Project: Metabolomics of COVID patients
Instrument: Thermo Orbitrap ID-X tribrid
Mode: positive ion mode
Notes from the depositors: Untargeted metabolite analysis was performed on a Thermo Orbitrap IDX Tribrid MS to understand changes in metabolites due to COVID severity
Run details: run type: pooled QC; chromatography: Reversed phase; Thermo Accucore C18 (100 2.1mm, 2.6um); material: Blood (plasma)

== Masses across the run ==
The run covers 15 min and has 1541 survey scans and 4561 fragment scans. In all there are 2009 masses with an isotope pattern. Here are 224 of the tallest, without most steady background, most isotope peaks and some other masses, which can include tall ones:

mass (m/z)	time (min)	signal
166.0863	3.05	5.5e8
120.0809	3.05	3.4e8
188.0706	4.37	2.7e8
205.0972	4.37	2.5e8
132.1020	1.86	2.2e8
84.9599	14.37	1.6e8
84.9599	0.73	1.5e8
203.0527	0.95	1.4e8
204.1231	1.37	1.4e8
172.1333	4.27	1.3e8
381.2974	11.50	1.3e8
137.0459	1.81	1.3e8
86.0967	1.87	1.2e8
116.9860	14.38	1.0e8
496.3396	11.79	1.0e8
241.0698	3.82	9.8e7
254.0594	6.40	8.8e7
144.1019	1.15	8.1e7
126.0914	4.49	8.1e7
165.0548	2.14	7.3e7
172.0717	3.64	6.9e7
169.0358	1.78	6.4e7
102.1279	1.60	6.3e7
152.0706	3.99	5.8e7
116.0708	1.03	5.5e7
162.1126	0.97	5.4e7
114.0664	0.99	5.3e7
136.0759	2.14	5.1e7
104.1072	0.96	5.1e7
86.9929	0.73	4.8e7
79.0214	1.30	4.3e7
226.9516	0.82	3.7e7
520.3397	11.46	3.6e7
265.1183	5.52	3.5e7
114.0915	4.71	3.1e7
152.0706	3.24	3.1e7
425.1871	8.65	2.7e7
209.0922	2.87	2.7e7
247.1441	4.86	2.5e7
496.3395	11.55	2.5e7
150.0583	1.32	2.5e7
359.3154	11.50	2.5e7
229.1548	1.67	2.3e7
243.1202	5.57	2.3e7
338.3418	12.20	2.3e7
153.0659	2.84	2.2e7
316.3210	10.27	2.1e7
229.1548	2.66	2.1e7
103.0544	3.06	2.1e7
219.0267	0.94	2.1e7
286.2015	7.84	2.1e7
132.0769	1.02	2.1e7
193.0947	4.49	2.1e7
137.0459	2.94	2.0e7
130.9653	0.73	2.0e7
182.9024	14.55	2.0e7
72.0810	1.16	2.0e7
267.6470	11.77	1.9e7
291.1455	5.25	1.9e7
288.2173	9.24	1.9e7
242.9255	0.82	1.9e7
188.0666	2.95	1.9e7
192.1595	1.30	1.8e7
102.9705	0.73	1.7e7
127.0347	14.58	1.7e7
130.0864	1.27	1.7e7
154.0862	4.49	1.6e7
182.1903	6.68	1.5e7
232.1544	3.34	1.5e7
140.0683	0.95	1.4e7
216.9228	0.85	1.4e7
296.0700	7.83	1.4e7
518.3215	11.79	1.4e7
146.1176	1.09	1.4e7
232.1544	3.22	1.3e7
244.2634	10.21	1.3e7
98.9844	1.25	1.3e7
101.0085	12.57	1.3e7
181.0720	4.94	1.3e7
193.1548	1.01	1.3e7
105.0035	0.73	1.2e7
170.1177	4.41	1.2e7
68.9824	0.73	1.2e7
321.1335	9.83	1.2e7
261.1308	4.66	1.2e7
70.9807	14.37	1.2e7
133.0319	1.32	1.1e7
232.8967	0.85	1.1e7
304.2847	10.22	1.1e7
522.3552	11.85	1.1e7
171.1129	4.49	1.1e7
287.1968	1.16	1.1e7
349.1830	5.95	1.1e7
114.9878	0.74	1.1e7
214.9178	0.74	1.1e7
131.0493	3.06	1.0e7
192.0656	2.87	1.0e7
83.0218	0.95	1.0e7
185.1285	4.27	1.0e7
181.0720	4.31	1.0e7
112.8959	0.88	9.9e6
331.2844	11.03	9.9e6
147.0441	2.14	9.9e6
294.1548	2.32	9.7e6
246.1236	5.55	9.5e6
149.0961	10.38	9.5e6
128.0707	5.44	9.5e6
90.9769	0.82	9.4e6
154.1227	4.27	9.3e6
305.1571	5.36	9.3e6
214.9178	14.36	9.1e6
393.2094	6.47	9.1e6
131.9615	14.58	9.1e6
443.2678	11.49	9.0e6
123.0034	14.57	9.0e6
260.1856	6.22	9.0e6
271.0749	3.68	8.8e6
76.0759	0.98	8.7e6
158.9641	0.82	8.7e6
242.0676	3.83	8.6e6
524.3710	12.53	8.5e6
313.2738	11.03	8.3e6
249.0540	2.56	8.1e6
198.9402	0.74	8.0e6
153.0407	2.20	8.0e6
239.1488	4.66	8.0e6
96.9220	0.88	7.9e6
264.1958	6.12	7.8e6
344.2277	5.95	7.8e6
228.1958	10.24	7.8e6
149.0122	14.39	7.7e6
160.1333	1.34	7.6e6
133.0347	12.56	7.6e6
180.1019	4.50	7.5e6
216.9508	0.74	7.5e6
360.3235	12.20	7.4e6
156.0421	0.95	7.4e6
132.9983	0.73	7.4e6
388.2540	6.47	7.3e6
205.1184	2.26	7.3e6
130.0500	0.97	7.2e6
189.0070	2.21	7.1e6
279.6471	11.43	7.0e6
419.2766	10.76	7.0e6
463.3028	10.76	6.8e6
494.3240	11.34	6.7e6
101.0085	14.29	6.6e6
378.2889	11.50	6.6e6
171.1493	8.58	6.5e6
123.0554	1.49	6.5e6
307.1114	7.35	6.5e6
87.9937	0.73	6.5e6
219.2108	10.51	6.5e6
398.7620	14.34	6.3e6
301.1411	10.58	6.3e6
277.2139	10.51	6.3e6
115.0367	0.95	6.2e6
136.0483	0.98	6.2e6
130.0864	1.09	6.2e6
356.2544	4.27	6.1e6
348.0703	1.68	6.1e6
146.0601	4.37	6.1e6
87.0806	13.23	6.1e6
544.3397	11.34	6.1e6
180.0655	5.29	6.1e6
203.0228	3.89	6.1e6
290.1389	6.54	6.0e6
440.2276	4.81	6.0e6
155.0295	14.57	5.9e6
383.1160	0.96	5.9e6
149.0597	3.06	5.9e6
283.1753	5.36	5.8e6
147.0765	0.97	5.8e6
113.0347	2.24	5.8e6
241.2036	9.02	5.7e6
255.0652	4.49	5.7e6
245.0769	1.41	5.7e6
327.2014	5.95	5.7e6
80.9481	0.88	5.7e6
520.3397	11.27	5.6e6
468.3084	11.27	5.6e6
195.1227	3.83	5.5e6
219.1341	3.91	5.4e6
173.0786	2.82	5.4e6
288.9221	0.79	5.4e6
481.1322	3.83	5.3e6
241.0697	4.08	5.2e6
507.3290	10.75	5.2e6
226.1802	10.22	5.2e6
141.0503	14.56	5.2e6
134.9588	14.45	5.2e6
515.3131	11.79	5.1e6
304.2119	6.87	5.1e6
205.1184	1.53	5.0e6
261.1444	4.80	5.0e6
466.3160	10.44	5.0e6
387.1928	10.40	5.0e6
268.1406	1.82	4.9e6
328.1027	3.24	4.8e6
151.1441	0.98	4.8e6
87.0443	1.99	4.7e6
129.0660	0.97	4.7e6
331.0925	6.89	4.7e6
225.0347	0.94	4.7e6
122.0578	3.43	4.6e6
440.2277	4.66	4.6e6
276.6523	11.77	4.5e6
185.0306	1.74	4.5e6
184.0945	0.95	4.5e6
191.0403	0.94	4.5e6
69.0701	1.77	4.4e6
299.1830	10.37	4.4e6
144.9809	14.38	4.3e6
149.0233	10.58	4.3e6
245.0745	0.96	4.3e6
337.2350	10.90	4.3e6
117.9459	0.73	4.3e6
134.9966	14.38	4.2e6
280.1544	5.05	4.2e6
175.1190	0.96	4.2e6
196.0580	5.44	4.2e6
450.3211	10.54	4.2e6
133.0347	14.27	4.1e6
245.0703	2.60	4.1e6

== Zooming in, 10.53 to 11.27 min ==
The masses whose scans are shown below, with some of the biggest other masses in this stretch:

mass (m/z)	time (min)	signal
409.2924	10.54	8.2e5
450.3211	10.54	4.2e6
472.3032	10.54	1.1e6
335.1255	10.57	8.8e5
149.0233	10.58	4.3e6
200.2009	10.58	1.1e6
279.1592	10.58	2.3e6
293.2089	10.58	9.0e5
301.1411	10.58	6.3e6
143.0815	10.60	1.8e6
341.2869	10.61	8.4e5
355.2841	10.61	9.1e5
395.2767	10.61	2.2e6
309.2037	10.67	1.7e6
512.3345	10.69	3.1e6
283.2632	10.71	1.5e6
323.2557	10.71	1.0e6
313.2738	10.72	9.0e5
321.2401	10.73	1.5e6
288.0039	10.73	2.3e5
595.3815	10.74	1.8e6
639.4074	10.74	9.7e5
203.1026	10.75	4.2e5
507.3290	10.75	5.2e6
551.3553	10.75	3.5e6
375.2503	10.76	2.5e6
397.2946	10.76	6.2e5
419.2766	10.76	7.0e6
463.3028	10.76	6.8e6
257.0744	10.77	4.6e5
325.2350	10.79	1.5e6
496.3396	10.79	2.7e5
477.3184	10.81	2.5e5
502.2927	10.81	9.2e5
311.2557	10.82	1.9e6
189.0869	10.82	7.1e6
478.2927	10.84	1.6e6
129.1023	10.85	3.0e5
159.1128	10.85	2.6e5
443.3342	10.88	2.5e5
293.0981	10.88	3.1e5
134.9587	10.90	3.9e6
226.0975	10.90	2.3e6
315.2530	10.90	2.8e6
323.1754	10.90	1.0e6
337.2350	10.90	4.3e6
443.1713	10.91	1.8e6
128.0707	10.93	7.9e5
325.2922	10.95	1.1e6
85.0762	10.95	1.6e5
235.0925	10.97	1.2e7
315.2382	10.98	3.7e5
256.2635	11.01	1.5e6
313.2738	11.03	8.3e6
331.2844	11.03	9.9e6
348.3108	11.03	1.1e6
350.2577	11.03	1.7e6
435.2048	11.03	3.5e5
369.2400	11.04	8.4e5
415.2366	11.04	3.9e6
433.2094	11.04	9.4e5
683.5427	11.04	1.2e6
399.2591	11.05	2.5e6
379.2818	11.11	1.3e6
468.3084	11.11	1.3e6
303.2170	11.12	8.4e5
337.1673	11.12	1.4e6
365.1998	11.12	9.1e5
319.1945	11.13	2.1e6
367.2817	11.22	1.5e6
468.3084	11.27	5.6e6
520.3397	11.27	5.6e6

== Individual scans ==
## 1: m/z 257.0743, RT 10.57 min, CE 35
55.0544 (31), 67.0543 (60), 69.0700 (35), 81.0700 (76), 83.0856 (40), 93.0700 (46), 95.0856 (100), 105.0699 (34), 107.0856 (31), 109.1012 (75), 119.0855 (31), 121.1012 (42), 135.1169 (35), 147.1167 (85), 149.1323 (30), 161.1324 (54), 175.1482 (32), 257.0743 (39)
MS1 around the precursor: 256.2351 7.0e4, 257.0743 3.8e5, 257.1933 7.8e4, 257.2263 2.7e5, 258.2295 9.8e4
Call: Tentatively Ethylenediaminetriacetic acid, O=C(O)CNCCN(CC(=O)O)CC(=O)O (C8H14N2O6, [M+Na]+). Another ion of the same compound would help confirm this. The spectrum may be mixed.
Fragment ions: 257.0743 C8H14N2NaO6+ (precursor); 107.0856 C8H11+; 105.0699 C8H9+; 95.0856 C7H11+; 93.0700 C7H9+; 83.0856 C6H11+; 81.0700 C6H9+; 69.0700 C5H9+; 67.0543 C5H7+; 55.0544 C4H7+

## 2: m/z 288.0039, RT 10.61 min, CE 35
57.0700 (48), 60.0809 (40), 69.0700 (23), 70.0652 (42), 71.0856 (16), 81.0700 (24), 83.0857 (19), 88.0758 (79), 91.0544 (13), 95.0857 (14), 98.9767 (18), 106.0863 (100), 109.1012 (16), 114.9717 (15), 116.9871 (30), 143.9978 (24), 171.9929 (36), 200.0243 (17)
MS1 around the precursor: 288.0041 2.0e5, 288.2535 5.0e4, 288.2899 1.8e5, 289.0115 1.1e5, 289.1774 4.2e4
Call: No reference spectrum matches. No formula scored well. Low-mass fragments fit 83.0857 C6H11+, 81.0700 C6H9+, 71.0856 C5H11+, 70.0652 C4H8N+, 69.0700 C5H9+, 60.0809 C3H10N+, 57.0700 C4H9+. The spectrum may be mixed.

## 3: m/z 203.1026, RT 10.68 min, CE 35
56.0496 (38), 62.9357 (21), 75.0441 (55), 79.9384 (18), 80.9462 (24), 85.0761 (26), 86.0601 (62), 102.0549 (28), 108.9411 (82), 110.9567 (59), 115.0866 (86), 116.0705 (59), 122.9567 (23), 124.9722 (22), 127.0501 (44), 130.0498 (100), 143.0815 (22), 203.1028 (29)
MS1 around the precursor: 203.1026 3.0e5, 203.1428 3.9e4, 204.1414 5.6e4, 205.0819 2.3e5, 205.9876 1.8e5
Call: Ion formula probably C8H15N2O4+. The call may need more than this one scan.
Fragment ions: 203.1028 C8H15N2O4+ (precursor); 143.0815 C6H11N2O2+ (C2H4O2 lost); 130.0498 C5H8NO3+ (C3H7NO lost); 127.0501 C5H7N2O2+ (C3H8O2 lost); 116.0705 C5H10NO2+ (C3H5NO2 lost); 115.0866 C5H11N2O+ (C3H4O3 lost); 102.0549 C4H8NO2+; 86.0601 C4H8NO+; 85.0761 C4H9N2+; 75.0441 C3H7O2+; 56.0496 C3H6N+

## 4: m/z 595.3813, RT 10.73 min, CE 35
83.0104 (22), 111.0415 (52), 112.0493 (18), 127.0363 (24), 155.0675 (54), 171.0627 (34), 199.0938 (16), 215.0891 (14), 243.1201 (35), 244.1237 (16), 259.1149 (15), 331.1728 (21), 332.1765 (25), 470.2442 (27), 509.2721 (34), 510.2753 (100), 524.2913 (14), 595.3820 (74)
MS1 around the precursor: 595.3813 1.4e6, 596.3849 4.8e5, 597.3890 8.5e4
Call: Likely formula C31H56O9 ([M+Na]+, ion C31H56NaO9+). This scan alone may not settle the call.
Fragment ions: 595.3820 C31H56NaO9+ (precursor); 509.2721 C25H42NaO9+ (C6H14 lost); 331.1728 C14H28NaO7+; 259.1149 C10H20NaO6+; 243.1201 C10H20NaO5+; 215.0891 C8H16NaO5+; 199.0938 C8H16NaO4+; 171.0627 C6H12NaO4+; 155.0675 C6H12NaO3+; 127.0363 C4H8NaO3+; 111.0415 C4H8NaO2+; 83.0104 C2H4NaO2+
Possible structures for C31H56O9 [M+Na]+ (probability): 31% CCCCCCC(C)(C)c1ccc(OCCOCCOCCOCCOCCOCCOCCOCCO)cc1; 3% CCC(C)(C)CC(C)(C)c1ccc(OCCOCCOCCOCCOCCOCCOCCOCCO)cc1 (in silico); 66% none of these

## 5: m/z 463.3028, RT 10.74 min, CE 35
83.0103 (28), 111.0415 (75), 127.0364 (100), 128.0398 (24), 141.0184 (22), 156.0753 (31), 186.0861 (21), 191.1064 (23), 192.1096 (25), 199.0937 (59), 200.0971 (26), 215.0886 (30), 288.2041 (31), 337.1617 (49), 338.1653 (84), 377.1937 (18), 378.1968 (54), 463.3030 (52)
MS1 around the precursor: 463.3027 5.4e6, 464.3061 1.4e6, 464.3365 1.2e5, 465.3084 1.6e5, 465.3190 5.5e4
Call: Ion formula probably C25H44NaO6+. Another ion of the same compound would help confirm this.
Fragment ions: 463.3030 C25H44NaO6+ (precursor); 377.1937 C19H30NaO6+ (C6H14 lost); 337.1617 C16H26NaO6+; 215.0886 C8H16NaO5+; 199.0937 C8H16NaO4+; 191.1064 C12H15O2+; 141.0184 C6H5O4+; 127.0364 C4H8NaO3+; 111.0415 C4H8NaO2+; 83.0103 C2H4NaO2+

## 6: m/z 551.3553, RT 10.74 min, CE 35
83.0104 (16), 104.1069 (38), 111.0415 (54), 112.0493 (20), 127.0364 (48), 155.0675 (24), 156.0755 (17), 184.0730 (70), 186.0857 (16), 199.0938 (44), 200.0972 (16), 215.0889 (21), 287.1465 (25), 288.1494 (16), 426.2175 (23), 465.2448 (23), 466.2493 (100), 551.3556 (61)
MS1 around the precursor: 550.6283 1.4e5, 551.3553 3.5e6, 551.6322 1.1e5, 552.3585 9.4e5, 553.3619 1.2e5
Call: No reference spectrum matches. No formula scored well. Low-mass fragments fit 104.1069 C5H14NO+.

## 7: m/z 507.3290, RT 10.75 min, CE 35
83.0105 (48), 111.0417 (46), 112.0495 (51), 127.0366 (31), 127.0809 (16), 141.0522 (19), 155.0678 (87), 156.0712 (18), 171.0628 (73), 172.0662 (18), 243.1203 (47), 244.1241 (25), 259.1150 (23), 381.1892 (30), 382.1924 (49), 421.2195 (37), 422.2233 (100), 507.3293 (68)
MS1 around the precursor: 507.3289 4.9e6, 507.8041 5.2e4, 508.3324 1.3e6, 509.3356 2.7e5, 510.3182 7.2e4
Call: Likely formula C27H48O7 ([M+Na]+, ion C27H48NaO7+). This scan alone may not settle the call.
Fragment ions: 507.3293 C27H48NaO7+ (precursor); 421.2195 C21H34NaO7+ (C6H14 lost); 381.1892 C18H30NaO7+; 259.1150 C10H20NaO6+; 243.1203 C10H20NaO5+; 171.0628 C6H12NaO4+; 155.0678 C6H12NaO3+; 141.0522 C5H10NaO3+; 127.0366 C4H8NaO3+; 111.0417 C4H8NaO2+; 83.0105 C2H4NaO2+
Possible structures for C27H48O7 [M+Na]+ (probability): 39% CCCCCCC(C)(C)c1ccc(OCCOCCOCCOCCOCCOCCO)cc1; 61% none of these

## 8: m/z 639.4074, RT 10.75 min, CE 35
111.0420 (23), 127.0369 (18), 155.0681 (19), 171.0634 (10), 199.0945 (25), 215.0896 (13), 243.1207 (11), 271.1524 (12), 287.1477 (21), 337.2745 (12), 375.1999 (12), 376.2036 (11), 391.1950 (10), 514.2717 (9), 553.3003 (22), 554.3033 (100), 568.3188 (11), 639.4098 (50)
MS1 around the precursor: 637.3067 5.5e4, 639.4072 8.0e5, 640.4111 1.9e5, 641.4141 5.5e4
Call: Ion formula probably C33H60NaO10+.
Fragment ions: 639.4098 C33H60NaO10+ (precursor); 553.3003 C27H46NaO10+ (C6H14 lost); 391.1950 C16H32NaO9+; 375.1999 C16H32NaO8+; 337.2745 C21H37O3+; 271.1524 C12H24NaO5+; 243.1207 C10H20NaO5+; 215.0896 C8H16NaO5+; 199.0945 C8H16NaO4+; 171.0634 C6H12NaO4+; 155.0681 C6H12NaO3+; 127.0369 C4H8NaO3+; 111.0420 C4H8NaO2+

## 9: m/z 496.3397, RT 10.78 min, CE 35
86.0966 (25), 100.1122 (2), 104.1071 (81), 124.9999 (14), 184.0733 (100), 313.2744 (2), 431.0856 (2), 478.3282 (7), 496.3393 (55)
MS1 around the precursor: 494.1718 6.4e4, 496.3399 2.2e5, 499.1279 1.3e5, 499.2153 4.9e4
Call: Level 3: LPC 16:0 | C24H50NO7P | [M+H]+.
Fragment ions: 496.3393 C24H51NO7P+ (precursor); 478.3282 C24H49NO6P+ (H2O lost); 184.0733 C5H15NO4P+; 124.9999 C2H6O4P+; 104.1071 C5H14NO+; 86.0966 C5H12N+

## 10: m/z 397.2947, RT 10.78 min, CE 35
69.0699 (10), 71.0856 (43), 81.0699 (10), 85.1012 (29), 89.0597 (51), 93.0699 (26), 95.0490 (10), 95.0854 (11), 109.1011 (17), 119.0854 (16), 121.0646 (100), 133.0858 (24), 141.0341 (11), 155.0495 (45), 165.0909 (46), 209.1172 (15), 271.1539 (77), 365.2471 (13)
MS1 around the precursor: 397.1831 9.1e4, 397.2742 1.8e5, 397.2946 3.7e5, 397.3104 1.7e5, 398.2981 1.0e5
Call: Likely formula C23H40O5 ([M+H]+, ion C23H41O5+).
Fragment ions: 271.1539 C14H23O5+; 209.1172 C12H17O3+; 165.0909 C10H13O2+; 155.0495 C11H7O+; 121.0646 C8H9O+; 119.0854 C9H11+; 109.1011 C8H13+; 95.0854 C7H11+; 95.0490 C6H7O+; 93.0699 C7H9+; 85.1012 C6H13+; 81.0699 C6H9+; 71.0856 C5H11+; 69.0699 C5H9+
Possible structures for C23H40O5 [M+H]+ (probability): 29% nonoxynol 4, CCCCCCCCCc1ccc(OCCOCCOCCOCCO)cc1; 12% CCCCCCC(C)(C)c1ccc(OCCOCCOCCOCCO)cc1; 59% none of these

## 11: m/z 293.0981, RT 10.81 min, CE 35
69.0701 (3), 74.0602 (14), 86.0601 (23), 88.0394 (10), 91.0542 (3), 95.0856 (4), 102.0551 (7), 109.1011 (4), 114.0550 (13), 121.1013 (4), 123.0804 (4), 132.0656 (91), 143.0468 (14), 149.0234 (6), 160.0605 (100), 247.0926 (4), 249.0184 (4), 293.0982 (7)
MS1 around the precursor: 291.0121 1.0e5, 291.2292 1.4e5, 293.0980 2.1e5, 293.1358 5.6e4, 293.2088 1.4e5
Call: Putatively EDTA (C10H16N2O8, [M+H]+): O=C(O)CN(CCN(CC(=O)O)CC(=O)O)CC(=O)O. Class: Carboxylic acids and derivatives.
Fragment ions: 293.0982 C10H17N2O8+ (precursor); 247.0926 C9H15N2O6+ (CH2O2 lost); 160.0605 C6H10NO4+ (piece *CCN(CC(=O)O)CC(=O)O); 132.0656 C5H10NO3+; 114.0550 C5H8NO2+; 102.0551 C4H8NO2+; 88.0394 C3H6NO2+; 86.0601 C4H8NO+; 74.0602 C3H8NO+

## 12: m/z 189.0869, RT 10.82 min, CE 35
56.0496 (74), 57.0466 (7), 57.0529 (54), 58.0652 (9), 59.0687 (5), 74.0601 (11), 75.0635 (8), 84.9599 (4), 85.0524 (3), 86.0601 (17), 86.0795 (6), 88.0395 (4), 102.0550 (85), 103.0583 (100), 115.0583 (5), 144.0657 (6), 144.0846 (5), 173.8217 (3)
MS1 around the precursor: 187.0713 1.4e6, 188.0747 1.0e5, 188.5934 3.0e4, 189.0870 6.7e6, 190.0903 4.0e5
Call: The ion is C7H13N2O4+.
Fragment ions: 144.0657 C6H10NO3+ (CH3NO lost); 102.0550 C4H8NO2+ (C3H5NO2 lost); 88.0395 C3H6NO2+; 86.0601 C4H8NO+; 74.0601 C3H8NO+; 58.0652 C3H8N+; 56.0496 C3H6N+

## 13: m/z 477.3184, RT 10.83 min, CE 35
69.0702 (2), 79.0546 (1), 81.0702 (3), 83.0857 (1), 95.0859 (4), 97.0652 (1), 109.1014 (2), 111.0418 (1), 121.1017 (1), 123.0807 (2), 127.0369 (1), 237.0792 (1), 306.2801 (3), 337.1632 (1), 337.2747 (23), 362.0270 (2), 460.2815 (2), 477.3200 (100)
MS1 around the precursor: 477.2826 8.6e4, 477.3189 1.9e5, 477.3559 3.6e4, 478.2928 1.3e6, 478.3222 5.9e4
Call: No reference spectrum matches. Ranked ion formulas (unconfirmed): C26H46NaO6+, score 0.08. Low-mass fragments fit 123.0807 C8H11O+, 121.1017 C9H13+, 109.1014 C8H13+, 97.0652 C6H9O+, 95.0859 C7H11+, 83.0857 C6H11+, 81.0702 C6H9+, 69.0702 C5H9+.

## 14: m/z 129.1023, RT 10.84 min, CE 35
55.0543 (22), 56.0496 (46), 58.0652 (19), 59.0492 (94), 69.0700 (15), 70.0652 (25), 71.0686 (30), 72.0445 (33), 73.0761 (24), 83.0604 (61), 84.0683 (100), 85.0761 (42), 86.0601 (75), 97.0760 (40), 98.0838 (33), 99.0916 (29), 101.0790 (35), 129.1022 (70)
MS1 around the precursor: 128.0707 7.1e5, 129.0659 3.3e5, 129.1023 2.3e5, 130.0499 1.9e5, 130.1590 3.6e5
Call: The ion is C6H13N2O+.
Fragment ions: 129.1022 C6H13N2O+ (precursor); 99.0916 C5H11N2+ (CH2O lost); 97.0760 C5H9N2+ (CH4O lost); 86.0601 C4H8NO+ (C2H5N lost); 85.0761 C4H9N2+ (C2H4O lost); 83.0604 C4H7N2+ (C2H6O lost); 73.0761 C3H9N2+ (C3H4O lost); 72.0445 C3H6NO+ (C3H7N lost); 70.0652 C4H8N+ (C2H5NO lost); 69.0700 C5H9+ (CH4N2O lost); 59.0492 C3H7O+ (C3H6N2 lost); 58.0652 C3H8N+ (C3H5NO lost); 56.0496 C3H6N+ (C3H7NO lost); 55.0543 C4H7+ (C2H6N2O lost)
Possible structures for C6H12N2O [M+H]+ (probability): 13% 1-(methoxymethyl)-3-methyl-2H-imidazole, COCN1C=CN(C)C1; 6% 3-oxa-1,5-diazabicyclo[3.2.2]nonane, C1CN2CCN1COC2; 81% none of these

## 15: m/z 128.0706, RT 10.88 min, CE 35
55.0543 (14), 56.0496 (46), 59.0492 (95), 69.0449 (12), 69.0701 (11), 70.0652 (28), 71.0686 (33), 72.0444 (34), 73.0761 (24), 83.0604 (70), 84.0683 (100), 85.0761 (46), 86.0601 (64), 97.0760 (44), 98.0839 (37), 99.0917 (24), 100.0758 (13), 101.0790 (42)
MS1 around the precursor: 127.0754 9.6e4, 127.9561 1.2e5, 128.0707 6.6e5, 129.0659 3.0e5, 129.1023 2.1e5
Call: Likely formula C6H9NO2 ([M+H]+, ion C6H10NO2+). Much of the strong signal is not assigned to this ion.

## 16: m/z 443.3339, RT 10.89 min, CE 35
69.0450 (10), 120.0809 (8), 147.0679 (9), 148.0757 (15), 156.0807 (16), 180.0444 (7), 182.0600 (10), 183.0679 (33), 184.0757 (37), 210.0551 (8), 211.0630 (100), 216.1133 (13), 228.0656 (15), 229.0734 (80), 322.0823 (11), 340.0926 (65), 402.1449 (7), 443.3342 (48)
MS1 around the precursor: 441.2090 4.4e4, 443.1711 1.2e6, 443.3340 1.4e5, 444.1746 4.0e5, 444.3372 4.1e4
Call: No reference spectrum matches. No formula scored well. Low-mass fragments fit 156.0807 C11H10N+, 120.0809 C8H10N+, 69.0450 C3H5N2+. The spectrum may be mixed.

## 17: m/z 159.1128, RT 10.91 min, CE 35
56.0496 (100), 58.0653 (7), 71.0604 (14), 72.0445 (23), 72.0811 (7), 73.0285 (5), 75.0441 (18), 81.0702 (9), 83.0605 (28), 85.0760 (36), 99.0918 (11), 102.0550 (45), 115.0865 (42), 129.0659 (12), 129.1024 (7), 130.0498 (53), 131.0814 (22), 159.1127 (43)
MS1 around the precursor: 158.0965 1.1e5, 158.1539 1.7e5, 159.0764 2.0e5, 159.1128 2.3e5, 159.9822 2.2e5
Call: Ion formula probably C7H15N2O2+.
Fragment ions: 159.1127 C7H15N2O2+ (precursor); 131.0814 C5H11N2O2+ (C2H4 lost); 129.1024 C6H13N2O+ (CH2O lost); 129.0659 C5H9N2O2+ (C2H6 lost); 115.0865 C5H11N2O+ (C2H4O lost); 102.0550 C4H8NO2+ (C3H7N lost); 99.0918 C5H11N2+ (C2H4O2 lost); 85.0760 C4H9N2+ (C3H6O2 lost); 83.0605 C4H7N2+ (C3H8O2 lost); 81.0702 C6H9+ (CH6N2O2 lost); 75.0441 C3H7O2+ (C4H8N2 lost); 73.0285 C3H5O2+ (C4H10N2 lost); 72.0811 C4H10N+ (C3H5NO2 lost); 72.0445 C3H6NO+ (C4H9NO lost); 71.0604 C3H7N2+ (C4H8O2 lost); 58.0653 C3H8N+; 56.0496 C3H6N+

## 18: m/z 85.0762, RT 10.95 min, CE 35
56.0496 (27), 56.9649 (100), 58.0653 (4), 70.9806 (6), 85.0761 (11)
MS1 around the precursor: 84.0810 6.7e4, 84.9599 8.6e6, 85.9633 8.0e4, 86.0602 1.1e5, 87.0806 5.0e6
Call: The ion is C4H9N2+. Possibly formed in the source. Much of the strong signal is not assigned to this ion. The spectrum may be mixed.

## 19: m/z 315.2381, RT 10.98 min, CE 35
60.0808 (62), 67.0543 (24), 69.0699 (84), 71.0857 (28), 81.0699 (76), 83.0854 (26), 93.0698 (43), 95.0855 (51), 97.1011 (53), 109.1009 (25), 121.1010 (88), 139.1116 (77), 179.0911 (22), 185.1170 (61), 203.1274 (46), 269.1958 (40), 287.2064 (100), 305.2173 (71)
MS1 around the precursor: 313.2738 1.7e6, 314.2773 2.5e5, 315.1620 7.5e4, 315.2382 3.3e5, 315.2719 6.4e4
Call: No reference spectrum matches. No formula scored well. Mass differences fit C2H4 to 287.2064, C2H6O to 269.1958. Low-mass fragments fit 109.1009 C8H13+, 97.1011 C7H13+, 95.0855 C7H11+, 93.0698 C7H9+, 83.0854 C6H11+, 81.0699 C6H9+, 71.0857 C5H11+, 69.0699 C5H9+, 67.0543 C5H7+, 60.0808 C3H10N+.

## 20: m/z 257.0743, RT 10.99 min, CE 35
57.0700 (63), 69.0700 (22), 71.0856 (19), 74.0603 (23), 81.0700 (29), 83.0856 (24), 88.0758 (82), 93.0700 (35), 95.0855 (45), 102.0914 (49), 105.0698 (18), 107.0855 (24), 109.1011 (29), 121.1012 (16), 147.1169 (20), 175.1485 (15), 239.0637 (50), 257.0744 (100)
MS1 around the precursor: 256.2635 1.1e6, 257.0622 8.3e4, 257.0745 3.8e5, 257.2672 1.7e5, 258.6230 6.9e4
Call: Tentatively Ethylenediaminetriacetic acid, O=C(O)CNCCN(CC(=O)O)CC(=O)O (C8H14N2O6, [M+Na]+). Another ion of the same compound would help confirm this.
Fragment ions: 257.0744 C8H14N2NaO6+ (precursor); 239.0637 C8H12N2NaO5+ (H2O lost); 107.0855 C8H11+; 105.0698 C8H9+; 102.0914 C5H12NO+; 95.0855 C7H11+; 93.0700 C7H9+; 88.0758 C4H10NO+; 83.0856 C6H11+; 81.0700 C6H9+; 74.0603 C3H8NO+; 71.0856 C5H11+; 69.0700 C5H9+; 57.0700 C4H9+

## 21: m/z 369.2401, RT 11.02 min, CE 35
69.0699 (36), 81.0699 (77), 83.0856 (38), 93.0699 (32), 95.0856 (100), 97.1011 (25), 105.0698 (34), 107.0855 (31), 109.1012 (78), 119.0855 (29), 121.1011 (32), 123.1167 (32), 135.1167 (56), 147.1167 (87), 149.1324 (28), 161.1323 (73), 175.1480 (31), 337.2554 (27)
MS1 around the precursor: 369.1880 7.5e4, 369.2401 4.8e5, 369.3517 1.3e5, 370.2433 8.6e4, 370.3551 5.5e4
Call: Likely formula C22H34O3 ([M+Na]+, ion C22H34NaO3+).
Fragment ions: 175.1480 C13H19+; 161.1323 C12H17+; 149.1324 C11H17+; 147.1167 C11H15+; 135.1167 C10H15+; 123.1167 C9H15+; 121.1011 C9H13+; 119.0855 C9H11+; 109.1012 C8H13+; 107.0855 C8H11+; 105.0698 C8H9+; 97.1011 C7H13+; 95.0856 C7H11+; 93.0699 C7H9+; 83.0856 C6H11+; 81.0699 C6H9+; 69.0699 C5H9+
Possible structures for C22H34O3 [M+Na]+ (probability): 11% 3Beta-Hydroxy-23,24-Bisnorchol-5-Enic Acid, CC(C(=O)O)C1CCC2C3CC=C4CC(O)CCC4(C)C3CCC12C; 7% Androstanolone propionate, CCC(=O)OC1CCC2C3CCC4CC(=O)CCC4(C)C3CCC12C; 5% COC(=O)CC1CCC2C3CC=C4CC(O)CCC4(C)C3CCC12C; 77% none of these

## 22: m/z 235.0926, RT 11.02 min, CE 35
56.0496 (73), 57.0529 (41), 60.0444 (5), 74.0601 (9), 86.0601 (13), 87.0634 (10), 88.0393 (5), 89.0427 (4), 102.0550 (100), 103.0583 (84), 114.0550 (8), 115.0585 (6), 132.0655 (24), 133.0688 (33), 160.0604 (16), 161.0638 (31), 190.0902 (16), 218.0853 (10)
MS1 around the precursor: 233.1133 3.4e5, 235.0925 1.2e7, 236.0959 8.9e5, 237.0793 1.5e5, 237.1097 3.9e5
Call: Tentatively Ethylenediaminetriacetic acid, O=C(O)CNCCN(CC(=O)O)CC(=O)O (C8H14N2O6, [M+H]+). Class: Carboxylic acids and derivatives.
Fragment ions: 160.0604 C6H10NO4+ (C2H5NO2 lost); 132.0655 C5H10NO3+; 114.0550 C5H8NO2+; 102.0550 C4H8NO2+; 88.0393 C3H6NO2+; 86.0601 C4H8NO+; 74.0601 C3H8NO+; 60.0444 C2H6NO+; 56.0496 C3H6N+
Possible structures for C8H14N2O6 [M+H]+ (probability): 70% Ethylenediaminetriacetic acid, O=C(O)CNCCN(CC(=O)O)CC(=O)O; 30% none of these

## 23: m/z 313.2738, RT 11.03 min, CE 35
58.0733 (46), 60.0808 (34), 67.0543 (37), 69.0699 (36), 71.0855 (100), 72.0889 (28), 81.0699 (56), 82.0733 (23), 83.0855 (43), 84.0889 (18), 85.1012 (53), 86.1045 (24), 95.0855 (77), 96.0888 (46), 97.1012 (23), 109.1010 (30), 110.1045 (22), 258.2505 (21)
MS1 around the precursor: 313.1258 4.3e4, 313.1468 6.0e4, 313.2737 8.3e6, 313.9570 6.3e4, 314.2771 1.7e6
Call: The ion is C19H37O3+.
Fragment ions: 109.1010 C8H13+; 97.1012 C7H13+; 95.0855 C7H11+; 85.1012 C6H13+; 83.0855 C6H11+; 81.0699 C6H9+; 71.0855 C5H11+; 69.0699 C5H9+; 67.0543 C5H7+

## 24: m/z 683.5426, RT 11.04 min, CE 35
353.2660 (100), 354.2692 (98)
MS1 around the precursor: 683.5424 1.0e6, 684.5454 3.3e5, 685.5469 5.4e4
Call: A weak lead: MG 16:0, C19H38O4, [2M+Na]+. Another ion of the same compound would help confirm this.
Fragment ions: 353.2660 C19H38NaO4+

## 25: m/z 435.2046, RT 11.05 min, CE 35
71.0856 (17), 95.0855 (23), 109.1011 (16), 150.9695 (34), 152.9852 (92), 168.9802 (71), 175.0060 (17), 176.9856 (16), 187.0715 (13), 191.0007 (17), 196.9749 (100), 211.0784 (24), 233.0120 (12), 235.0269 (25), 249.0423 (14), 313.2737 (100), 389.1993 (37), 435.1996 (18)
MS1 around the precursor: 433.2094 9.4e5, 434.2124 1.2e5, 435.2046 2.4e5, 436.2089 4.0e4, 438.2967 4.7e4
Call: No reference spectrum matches. No formula scored well. Mass differences fit CH2O2 to 389.1993. Low-mass fragments fit 109.1011 C8H13+, 95.0855 C7H11+, 71.0856 C5H11+.

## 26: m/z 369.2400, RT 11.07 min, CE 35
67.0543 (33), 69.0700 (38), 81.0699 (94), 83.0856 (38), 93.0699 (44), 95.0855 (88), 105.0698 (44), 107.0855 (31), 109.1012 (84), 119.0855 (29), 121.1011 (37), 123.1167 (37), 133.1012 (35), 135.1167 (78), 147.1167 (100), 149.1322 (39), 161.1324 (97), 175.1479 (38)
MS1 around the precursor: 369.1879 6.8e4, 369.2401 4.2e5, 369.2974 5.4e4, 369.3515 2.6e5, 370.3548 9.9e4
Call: Elutes with scan 24, and the two masses fit one molecule, C19H38O4, as [2M+Na]+ there and [M+K]+ here. From this scan alone: Likely formula C22H34O3 ([M+Na]+, ion C22H34NaO3+).
Fragment ions: 175.1479 C13H19+; 161.1324 C12H17+; 149.1322 C11H17+; 147.1167 C11H15+; 135.1167 C10H15+; 133.1012 C10H13+; 123.1167 C9H15+; 121.1011 C9H13+; 119.0855 C9H11+; 109.1012 C8H13+; 107.0855 C8H11+; 105.0698 C8H9+; 95.0855 C7H11+; 93.0699 C7H9+; 83.0856 C6H11+; 81.0699 C6H9+; 69.0700 C5H9+; 67.0543 C5H7+
Possible structures for C22H34O3 [M+Na]+ (probability): 11% 3Beta-Hydroxy-23,24-Bisnorchol-5-Enic Acid, CC(C(=O)O)C1CCC2C3CC=C4CC(O)CCC4(C)C3CCC12C; 7% Androstanolone propionate, CCC(=O)OC1CCC2C3CCC4CC(=O)CCC4(C)C3CCC12C; 5% COC(=O)CC1CCC2C3CC=C4CC(O)CCC4(C)C3CCC12C; 77% none of these

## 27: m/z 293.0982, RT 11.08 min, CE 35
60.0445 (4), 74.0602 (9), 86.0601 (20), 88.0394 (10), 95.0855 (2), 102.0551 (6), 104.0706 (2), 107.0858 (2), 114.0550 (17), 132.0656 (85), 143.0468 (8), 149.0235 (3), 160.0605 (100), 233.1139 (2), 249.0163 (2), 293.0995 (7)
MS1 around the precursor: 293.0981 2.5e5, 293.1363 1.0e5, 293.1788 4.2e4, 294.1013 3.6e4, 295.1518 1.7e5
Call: EDTA, C10H16N2O8, [M+H]+, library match (level 2). SMILES O=C(O)CN(CCN(CC(=O)O)CC(=O)O)CC(=O)O. (Carboxylic acids and derivatives).
Fragment ions: 293.0995 C10H17N2O8+ (precursor); 160.0605 C6H10NO4+ (piece *CCN(CC(=O)O)CC(=O)O); 132.0656 C5H10NO3+; 114.0550 C5H8NO2+; 104.0706 C4H10NO2+; 102.0551 C4H8NO2+; 88.0394 C3H6NO2+; 86.0601 C4H8NO+; 74.0602 C3H8NO+; 60.0445 C2H6NO+

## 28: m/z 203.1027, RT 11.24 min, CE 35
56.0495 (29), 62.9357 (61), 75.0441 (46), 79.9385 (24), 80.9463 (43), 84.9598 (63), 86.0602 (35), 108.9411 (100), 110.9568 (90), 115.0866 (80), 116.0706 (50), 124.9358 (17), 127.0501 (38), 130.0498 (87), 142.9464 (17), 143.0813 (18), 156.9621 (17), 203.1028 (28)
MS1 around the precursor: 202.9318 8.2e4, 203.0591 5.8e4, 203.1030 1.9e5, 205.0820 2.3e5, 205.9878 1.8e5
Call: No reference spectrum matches. No formula scored well. Mass differences fit C2H4O2 to 143.0813. Low-mass fragments fit 143.0813 C6H11N2O2+, 130.0498 C5H8NO3+, 127.0501 C5H7N2O2+, 116.0706 C5H10NO2+, 115.0866 C5H11N2O+, 86.0602 C4H8NO+, 75.0441 C3H7O2+, 56.0495 C3H6N+.

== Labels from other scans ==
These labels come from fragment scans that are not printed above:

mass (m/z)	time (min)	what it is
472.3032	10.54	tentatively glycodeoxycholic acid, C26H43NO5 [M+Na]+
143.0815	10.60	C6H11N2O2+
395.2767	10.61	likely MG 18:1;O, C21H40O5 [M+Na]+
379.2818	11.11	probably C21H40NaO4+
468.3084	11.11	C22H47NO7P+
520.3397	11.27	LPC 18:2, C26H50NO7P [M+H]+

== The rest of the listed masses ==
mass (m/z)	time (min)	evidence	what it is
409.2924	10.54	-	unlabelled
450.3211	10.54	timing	probably [M+H]+ of the molecule that gives 472.3032 (tentatively glycodeoxycholic acid)
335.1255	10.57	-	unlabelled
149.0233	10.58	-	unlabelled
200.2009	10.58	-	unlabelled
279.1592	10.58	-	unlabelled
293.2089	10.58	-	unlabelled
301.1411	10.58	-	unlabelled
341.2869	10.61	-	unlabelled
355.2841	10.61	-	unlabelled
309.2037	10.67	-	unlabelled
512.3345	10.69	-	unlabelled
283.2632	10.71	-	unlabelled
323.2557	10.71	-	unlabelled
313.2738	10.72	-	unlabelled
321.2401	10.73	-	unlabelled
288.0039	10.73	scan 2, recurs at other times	unlabelled (perhaps background, or a peak's tail)
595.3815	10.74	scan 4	probably C31H56O9 [M+Na]+, in a PEG-type series, so probably a contaminant
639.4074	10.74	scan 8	tentatively C33H60NaO10+, in a PEG-type series, so probably a contaminant
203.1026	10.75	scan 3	tentatively C8H15N2O4+
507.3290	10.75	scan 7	probably C27H48O7 [M+Na]+, in a PEG-type series, so probably a contaminant
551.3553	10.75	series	likely an ethoxylated polymer, one of a series with steps of C2H4O
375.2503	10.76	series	likely an ethoxylated polymer, one of a series with steps of C2H4O
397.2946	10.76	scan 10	probably C23H40O5 [M+H]+
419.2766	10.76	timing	probably [M+Na]+ of the molecule that gives 397.2946 (C23H40O5)
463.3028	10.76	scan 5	tentatively C25H44NaO6+, in a PEG-type series, so probably a contaminant
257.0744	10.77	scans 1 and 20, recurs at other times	tentatively Ethylenediaminetriacetic acid, C8H14N2O6 [M+Na]+ (the spectrum may be mixed) (perhaps background, or a peak's tail)
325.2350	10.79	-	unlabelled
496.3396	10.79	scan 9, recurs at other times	LPC 16:0, C24H50NO7P [M+H]+ (perhaps background, or a peak's tail)
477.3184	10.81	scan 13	unlabelled
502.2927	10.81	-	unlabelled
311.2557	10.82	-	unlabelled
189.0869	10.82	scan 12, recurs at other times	C7H13N2O4+ (perhaps background, or a peak's tail)
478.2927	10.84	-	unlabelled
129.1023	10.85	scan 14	C6H13N2O+
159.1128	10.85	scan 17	tentatively C7H15N2O2+
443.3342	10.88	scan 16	unlabelled
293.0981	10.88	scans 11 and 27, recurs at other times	putatively EDTA, C10H16N2O8 [M+H]+, usually a lab contaminant (perhaps background, or a peak's tail)
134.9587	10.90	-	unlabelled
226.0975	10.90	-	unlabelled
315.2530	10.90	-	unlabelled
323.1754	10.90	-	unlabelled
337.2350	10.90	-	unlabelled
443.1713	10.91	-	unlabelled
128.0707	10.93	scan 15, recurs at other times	probably C6H9NO2 [M+H]+ (the spectrum may be mixed) (perhaps background, or a peak's tail)
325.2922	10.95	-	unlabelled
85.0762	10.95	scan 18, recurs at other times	probably C4H9N2+ (the spectrum may be mixed) (perhaps background, or a peak's tail)
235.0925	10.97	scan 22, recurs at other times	tentatively Ethylenediaminetriacetic acid, C8H14N2O6 [M+H]+ (perhaps background, or a peak's tail)
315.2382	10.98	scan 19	unlabelled
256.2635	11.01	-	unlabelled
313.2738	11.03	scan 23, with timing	probably [M+H-H2O]+ of the molecule that gives 683.5427 (tentatively MG 16:0)
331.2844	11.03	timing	probably [M+H]+ of the molecule that gives 683.5427 (tentatively MG 16:0)
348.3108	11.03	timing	probably [M+NH4]+ of the molecule that gives 683.5427 (tentatively MG 16:0)
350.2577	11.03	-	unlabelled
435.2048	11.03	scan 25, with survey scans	probably an isotope peak of 433.2094
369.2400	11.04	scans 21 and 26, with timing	probably C22H34O3 [M+Na]+, though it may just be [M+K]+ of the molecule that gives 683.5427 (tentatively MG 16:0)
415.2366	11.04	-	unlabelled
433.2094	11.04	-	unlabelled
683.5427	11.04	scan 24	tentatively MG 16:0, C19H38O4 [2M+Na]+
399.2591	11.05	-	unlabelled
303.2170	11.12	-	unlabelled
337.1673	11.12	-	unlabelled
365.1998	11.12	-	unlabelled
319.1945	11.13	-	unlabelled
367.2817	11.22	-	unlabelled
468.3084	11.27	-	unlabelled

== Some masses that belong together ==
- At 10.54 min, 2 masses probably come from one molecule, tentatively glycodeoxycholic acid (C26H43NO5): 472.3032 [M+Na]+ and 450.3211 [M+H]+.
- At 10.76 min, 2 masses probably come from one molecule, C23H40O5: 397.2946 [M+H]+ and 419.2766 [M+Na]+.
- At 11.04 min, 4 masses probably come from one molecule, tentatively MG 16:0 (C19H38O4): 683.5427 [2M+Na]+, 331.2844 [M+H]+, 348.3108 [M+NH4]+ and 313.2738 [M+H-H2O]+.